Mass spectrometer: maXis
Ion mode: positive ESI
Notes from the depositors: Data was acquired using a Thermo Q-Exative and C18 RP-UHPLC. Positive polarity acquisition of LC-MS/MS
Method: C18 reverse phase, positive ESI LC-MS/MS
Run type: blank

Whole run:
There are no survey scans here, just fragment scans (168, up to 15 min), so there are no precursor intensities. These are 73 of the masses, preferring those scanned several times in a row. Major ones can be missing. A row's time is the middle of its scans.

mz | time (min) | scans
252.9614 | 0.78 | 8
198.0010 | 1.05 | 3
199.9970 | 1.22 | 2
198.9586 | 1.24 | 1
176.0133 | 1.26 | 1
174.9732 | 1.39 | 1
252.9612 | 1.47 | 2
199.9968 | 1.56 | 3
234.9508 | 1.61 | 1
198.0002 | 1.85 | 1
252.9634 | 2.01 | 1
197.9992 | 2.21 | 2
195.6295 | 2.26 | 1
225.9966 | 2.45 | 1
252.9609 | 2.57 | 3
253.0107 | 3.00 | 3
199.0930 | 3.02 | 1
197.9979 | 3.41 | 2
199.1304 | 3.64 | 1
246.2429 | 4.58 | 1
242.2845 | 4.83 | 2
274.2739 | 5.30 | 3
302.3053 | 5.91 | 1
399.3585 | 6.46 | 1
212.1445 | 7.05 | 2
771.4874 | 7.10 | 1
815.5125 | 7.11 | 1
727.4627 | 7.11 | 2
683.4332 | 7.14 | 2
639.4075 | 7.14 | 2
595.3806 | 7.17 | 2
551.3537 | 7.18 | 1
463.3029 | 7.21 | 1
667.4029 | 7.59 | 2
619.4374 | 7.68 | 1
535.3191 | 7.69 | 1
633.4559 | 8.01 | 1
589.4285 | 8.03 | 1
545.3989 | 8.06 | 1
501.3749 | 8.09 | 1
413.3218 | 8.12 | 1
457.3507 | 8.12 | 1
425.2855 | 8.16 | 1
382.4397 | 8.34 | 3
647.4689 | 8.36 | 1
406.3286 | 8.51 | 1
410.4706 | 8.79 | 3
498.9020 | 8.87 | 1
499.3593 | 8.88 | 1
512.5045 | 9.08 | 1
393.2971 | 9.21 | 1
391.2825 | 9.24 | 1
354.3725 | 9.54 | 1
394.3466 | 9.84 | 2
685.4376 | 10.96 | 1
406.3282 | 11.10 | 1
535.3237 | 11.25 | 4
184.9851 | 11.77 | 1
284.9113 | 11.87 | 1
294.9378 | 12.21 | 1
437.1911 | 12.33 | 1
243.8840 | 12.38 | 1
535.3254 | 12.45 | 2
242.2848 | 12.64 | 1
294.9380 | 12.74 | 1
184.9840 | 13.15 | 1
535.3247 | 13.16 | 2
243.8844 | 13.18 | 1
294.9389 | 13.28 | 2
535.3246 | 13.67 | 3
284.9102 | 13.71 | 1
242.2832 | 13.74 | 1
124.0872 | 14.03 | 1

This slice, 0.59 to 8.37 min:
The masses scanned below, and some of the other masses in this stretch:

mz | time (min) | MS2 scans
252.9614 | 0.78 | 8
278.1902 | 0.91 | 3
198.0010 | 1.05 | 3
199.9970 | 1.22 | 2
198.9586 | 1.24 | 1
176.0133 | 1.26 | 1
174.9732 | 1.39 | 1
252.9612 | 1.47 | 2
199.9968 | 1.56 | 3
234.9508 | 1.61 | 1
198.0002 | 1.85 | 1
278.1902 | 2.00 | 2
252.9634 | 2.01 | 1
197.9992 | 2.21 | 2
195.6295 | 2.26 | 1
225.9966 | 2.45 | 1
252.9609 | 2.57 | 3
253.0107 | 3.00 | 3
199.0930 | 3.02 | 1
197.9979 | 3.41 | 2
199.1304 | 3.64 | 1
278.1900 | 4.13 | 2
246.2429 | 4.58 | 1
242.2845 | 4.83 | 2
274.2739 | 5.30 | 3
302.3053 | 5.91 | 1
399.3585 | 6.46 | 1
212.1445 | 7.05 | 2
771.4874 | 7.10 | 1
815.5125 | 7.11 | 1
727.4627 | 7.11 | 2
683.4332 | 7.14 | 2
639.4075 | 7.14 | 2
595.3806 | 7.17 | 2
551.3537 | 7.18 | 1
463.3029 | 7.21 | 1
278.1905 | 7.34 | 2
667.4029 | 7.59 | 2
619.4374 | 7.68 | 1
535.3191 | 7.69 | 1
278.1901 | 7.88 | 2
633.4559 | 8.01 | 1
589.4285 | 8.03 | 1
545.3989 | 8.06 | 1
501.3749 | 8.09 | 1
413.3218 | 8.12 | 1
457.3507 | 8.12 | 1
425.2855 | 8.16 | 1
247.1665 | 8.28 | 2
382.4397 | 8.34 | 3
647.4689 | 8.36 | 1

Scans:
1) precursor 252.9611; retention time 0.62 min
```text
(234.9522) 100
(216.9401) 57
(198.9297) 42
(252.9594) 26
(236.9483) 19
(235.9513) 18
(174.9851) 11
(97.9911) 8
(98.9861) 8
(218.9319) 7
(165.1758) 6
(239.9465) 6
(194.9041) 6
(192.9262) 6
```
Likely inorganic or metal-containing ion. Estimated probability 0.80.

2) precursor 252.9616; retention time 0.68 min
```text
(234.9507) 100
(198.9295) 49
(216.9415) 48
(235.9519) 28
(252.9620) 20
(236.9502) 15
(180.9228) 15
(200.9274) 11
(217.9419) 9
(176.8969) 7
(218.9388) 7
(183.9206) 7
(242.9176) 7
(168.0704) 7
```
Likely inorganic or metal-containing ion. A better scan would help confirm this. Estimated probability 0.78.

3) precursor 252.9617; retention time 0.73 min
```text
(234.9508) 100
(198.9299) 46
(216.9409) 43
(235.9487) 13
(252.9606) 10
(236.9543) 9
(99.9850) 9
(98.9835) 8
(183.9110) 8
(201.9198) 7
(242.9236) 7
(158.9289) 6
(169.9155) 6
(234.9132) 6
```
Likely inorganic or metal-containing ion. A better scan would help confirm this. Estimated probability 0.78.

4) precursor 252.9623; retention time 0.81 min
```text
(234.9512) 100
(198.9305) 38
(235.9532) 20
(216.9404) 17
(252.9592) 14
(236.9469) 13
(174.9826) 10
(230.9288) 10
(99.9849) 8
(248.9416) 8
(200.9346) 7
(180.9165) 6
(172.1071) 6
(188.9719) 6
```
Likely inorganic or metal-containing ion. A better scan would help confirm this. Estimated probability 0.78.

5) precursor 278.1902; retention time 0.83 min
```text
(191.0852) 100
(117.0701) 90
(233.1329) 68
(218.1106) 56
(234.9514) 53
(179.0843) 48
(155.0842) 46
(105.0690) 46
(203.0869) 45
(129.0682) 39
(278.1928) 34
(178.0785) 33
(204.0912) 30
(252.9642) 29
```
Ion formula C20H24N+; adduct and structure open. Some main peaks are unassigned, so the spectrum may be mixed.

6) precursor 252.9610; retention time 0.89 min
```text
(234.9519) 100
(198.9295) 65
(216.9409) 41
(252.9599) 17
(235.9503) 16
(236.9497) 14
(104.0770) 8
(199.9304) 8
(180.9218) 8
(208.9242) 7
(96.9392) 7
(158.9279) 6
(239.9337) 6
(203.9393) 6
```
Likely inorganic or metal-containing ion. A better scan would help confirm this. Estimated probability 0.78.

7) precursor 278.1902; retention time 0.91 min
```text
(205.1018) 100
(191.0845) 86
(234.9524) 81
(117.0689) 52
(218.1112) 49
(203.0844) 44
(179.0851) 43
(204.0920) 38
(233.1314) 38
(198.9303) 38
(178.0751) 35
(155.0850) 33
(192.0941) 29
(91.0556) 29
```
Ion formula C20H24N+; adduct and structure open. Some main peaks are unassigned, so the spectrum may be mixed.

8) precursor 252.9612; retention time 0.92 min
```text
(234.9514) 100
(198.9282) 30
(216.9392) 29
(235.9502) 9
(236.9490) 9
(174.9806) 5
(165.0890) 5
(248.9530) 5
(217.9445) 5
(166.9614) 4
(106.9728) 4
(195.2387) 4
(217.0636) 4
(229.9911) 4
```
Likely inorganic or metal-containing ion. Estimated probability 0.80.

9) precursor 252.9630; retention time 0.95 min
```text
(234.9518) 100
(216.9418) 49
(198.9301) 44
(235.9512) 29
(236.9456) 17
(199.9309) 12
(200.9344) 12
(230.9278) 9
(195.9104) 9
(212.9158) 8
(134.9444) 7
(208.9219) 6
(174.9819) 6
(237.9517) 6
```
Likely inorganic or metal-containing ion. A better scan would help confirm this. Estimated probability 0.76.

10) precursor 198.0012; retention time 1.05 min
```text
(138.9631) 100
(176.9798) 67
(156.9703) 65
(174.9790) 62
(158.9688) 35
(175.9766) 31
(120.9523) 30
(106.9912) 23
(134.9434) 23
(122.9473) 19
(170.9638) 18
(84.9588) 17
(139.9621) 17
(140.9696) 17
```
Likely inorganic or metal-containing ion. A better scan would help confirm this. Estimated probability 0.75.

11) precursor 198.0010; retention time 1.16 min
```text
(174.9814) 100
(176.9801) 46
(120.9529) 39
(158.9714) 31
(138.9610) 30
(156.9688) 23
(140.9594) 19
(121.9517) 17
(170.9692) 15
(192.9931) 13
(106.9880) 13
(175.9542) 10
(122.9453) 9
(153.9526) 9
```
Likely inorganic or metal-containing ion. A better scan would help confirm this. Estimated probability 0.78.

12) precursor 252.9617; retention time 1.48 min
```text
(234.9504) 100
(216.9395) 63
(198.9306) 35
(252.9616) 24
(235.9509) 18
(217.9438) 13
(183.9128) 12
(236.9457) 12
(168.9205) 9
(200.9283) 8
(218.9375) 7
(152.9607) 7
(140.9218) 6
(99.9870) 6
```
Likely inorganic or metal-containing ion. Estimated probability 0.80.

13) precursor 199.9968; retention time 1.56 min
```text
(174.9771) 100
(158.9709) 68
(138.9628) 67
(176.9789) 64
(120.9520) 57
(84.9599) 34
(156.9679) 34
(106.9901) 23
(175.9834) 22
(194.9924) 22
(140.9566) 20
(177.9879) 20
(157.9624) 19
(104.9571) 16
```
Likely inorganic or metal-containing ion. A better scan would help confirm this. Estimated probability 0.78.

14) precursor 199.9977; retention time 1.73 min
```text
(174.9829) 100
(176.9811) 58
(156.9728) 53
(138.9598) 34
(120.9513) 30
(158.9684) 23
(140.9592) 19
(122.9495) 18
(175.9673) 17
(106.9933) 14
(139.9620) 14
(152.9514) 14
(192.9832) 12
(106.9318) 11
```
Likely inorganic or metal-containing ion. A better scan would help confirm this. Estimated probability 0.76.

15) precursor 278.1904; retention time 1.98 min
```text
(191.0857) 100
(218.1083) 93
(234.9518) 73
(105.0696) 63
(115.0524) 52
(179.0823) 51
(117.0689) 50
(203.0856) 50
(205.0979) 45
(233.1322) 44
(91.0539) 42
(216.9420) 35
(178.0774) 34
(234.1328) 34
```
Ion formula C20H24N+; adduct and structure open. Some main peaks are unassigned, so the spectrum may be mixed.

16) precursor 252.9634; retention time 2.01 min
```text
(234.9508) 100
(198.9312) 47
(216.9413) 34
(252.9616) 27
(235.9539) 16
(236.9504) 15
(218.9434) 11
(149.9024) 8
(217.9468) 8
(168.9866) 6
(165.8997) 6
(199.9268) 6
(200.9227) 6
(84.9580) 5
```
Likely inorganic or metal-containing ion. A better scan would help confirm this. Estimated probability 0.72.

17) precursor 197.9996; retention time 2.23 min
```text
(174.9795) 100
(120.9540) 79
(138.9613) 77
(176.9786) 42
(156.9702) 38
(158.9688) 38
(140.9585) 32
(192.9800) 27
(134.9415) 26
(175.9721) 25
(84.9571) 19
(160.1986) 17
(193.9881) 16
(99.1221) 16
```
Likely inorganic or metal-containing ion. A better scan would help confirm this. Estimated probability 0.75.

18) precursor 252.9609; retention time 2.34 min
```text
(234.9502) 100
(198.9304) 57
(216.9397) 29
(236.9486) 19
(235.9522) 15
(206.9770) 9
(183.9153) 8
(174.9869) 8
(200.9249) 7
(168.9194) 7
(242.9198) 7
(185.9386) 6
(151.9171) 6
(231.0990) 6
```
Likely inorganic or metal-containing ion. Estimated probability 0.80.

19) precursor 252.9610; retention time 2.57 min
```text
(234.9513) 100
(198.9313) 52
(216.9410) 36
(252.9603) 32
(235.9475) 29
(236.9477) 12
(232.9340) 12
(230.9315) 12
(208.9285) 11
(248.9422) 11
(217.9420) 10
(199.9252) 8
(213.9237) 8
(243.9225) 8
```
Likely inorganic or metal-containing ion. A better scan would help confirm this. Estimated probability 0.71.

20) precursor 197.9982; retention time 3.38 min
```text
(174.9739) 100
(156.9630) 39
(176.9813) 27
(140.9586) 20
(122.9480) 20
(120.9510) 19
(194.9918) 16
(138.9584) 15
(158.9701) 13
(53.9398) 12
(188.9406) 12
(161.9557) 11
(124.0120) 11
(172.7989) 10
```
No formula scored well. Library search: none.

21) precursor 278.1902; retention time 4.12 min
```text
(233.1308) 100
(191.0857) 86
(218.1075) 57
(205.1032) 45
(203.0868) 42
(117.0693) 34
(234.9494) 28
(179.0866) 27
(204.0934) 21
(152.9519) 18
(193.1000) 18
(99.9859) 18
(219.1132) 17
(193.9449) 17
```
Ion formula C20H24N+; adduct and structure open. A better scan would help confirm this. Estimated probability 0.98.
Fragment ions: 117.0693 C9H9+ | 179.0866 C14H11+ (C6H13N lost) | 191.0857 C15H11+ (C5H13N lost) | 193.1000 C15H13+ (C5H11N lost) | 233.1308 C18H17+ (C2H7N lost)

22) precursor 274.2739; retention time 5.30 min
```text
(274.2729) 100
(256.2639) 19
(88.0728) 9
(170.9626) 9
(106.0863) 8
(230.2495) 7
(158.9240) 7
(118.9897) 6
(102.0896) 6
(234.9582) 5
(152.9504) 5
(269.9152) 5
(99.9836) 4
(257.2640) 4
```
Ion formula C16H36NO2+; adduct and structure open.

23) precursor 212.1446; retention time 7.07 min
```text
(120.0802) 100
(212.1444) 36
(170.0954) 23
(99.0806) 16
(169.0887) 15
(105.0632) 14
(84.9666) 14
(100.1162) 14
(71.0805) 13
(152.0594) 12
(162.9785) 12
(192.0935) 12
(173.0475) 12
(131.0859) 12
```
Ion formula C15H18N+; adduct and structure open. A better scan would help confirm this. Some main peaks are unassigned, so the spectrum may be mixed.

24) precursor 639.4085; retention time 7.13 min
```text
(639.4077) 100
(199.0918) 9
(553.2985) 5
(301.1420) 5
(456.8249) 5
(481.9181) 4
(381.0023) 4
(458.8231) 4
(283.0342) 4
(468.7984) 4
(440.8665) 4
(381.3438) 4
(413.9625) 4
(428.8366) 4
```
Tentative composition C33H60NaO10+.

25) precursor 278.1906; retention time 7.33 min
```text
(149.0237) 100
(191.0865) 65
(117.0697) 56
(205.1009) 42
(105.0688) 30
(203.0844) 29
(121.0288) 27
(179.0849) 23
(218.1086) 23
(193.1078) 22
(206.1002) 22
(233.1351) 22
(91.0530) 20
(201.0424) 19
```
Ion formula C20H24N+; adduct and structure open. Some main peaks are unassigned, so the spectrum may be mixed.

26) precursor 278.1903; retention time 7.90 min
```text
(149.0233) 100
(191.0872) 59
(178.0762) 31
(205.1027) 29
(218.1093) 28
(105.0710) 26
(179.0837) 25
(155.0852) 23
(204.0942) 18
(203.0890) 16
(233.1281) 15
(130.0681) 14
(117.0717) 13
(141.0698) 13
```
Ion formula C20H24N+; adduct and structure open.

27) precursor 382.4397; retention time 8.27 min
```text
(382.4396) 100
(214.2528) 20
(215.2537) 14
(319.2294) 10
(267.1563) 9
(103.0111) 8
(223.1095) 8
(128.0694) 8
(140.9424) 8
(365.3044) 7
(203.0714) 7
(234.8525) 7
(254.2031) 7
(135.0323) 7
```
Tentative composition C26H56N+.

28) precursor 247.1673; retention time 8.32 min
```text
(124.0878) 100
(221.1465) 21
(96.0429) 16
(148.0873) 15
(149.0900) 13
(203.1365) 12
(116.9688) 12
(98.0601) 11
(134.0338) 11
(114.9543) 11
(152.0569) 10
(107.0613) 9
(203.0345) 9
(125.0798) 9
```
Tentative composition C12H19N6+. A better scan would help confirm this. Estimated probability 0.88.
Fragment ions: 107.0613 C6H7N2+ | 124.0878 C6H10N3+ | 148.0873 C8H10N3+ (C4H9N3 lost)

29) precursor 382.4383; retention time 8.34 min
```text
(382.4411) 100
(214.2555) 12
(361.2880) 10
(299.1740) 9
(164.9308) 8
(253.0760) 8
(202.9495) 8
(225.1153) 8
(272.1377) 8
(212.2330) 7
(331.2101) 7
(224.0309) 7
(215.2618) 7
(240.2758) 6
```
Tentative composition C26H56N+. A better scan would help confirm this.

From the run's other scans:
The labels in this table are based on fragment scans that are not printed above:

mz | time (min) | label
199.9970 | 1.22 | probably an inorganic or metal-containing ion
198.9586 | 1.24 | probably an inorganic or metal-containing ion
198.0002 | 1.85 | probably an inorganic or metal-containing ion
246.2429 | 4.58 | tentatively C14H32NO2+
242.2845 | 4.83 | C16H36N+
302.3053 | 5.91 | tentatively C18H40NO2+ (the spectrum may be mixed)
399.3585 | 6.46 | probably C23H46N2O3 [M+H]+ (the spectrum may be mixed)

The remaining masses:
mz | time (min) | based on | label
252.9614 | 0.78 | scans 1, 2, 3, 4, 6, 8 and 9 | probably an inorganic or metal-containing ion
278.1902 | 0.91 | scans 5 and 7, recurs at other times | probably C20H24N+ (the spectrum may be mixed) (perhaps background, or a peak's tail)
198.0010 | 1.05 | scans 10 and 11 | probably an inorganic or metal-containing ion
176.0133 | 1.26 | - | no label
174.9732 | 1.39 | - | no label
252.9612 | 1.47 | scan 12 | probably an inorganic or metal-containing ion
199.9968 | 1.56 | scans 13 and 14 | probably an inorganic or metal-containing ion
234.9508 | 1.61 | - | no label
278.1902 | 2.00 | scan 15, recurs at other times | probably C20H24N+ (the spectrum may be mixed) (perhaps background, or a peak's tail)
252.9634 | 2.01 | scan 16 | probably an inorganic or metal-containing ion
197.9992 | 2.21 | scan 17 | probably an inorganic or metal-containing ion
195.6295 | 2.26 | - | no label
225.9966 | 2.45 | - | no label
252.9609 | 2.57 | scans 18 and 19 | probably an inorganic or metal-containing ion
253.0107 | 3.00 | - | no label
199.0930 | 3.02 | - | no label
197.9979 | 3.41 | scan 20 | no label
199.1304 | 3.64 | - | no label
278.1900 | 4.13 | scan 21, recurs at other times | probably C20H24N+ (perhaps background, or a peak's tail)
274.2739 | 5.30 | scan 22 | probably C16H36NO2+
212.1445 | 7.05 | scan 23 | probably C15H18N+ (the spectrum may be mixed)
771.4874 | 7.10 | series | probably an ethoxylated polymer, one of a series 44.026 Da apart in neutral mass
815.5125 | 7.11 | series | probably an ethoxylated polymer, one of a series 44.026 Da apart in neutral mass
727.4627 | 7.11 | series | probably an ethoxylated polymer, one of a series 44.026 Da apart in neutral mass
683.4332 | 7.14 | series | probably an ethoxylated polymer, one of a series 44.026 Da apart in neutral mass
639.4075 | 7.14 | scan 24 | tentatively C33H60NaO10+, in a PEG-type series, so probably a contaminant
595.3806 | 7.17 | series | probably an ethoxylated polymer, one of a series 44.026 Da apart in neutral mass
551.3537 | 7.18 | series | probably an ethoxylated polymer, one of a series 44.026 Da apart in neutral mass
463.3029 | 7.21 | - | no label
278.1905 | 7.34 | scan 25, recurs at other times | probably C20H24N+ (the spectrum may be mixed) (perhaps background, or a peak's tail)
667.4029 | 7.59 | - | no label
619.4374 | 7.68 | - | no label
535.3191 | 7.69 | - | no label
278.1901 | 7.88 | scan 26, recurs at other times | probably C20H24N+ (perhaps background, or a peak's tail)
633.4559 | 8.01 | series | probably an ethoxylated polymer, one of a series 44.026 Da apart in neutral mass
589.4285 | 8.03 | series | probably an ethoxylated polymer, one of a series 44.026 Da apart in neutral mass
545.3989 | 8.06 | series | probably an ethoxylated polymer, one of a series 44.026 Da apart in neutral mass
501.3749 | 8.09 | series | probably an ethoxylated polymer, one of a series 44.026 Da apart in neutral mass
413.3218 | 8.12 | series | probably an ethoxylated polymer, one of a series 44.026 Da apart in neutral mass
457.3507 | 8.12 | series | probably an ethoxylated polymer, one of a series 44.026 Da apart in neutral mass
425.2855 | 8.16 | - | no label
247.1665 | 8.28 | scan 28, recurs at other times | tentatively C12H19N6+ (perhaps background, or a peak's tail)
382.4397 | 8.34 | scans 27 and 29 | tentatively C26H56N+
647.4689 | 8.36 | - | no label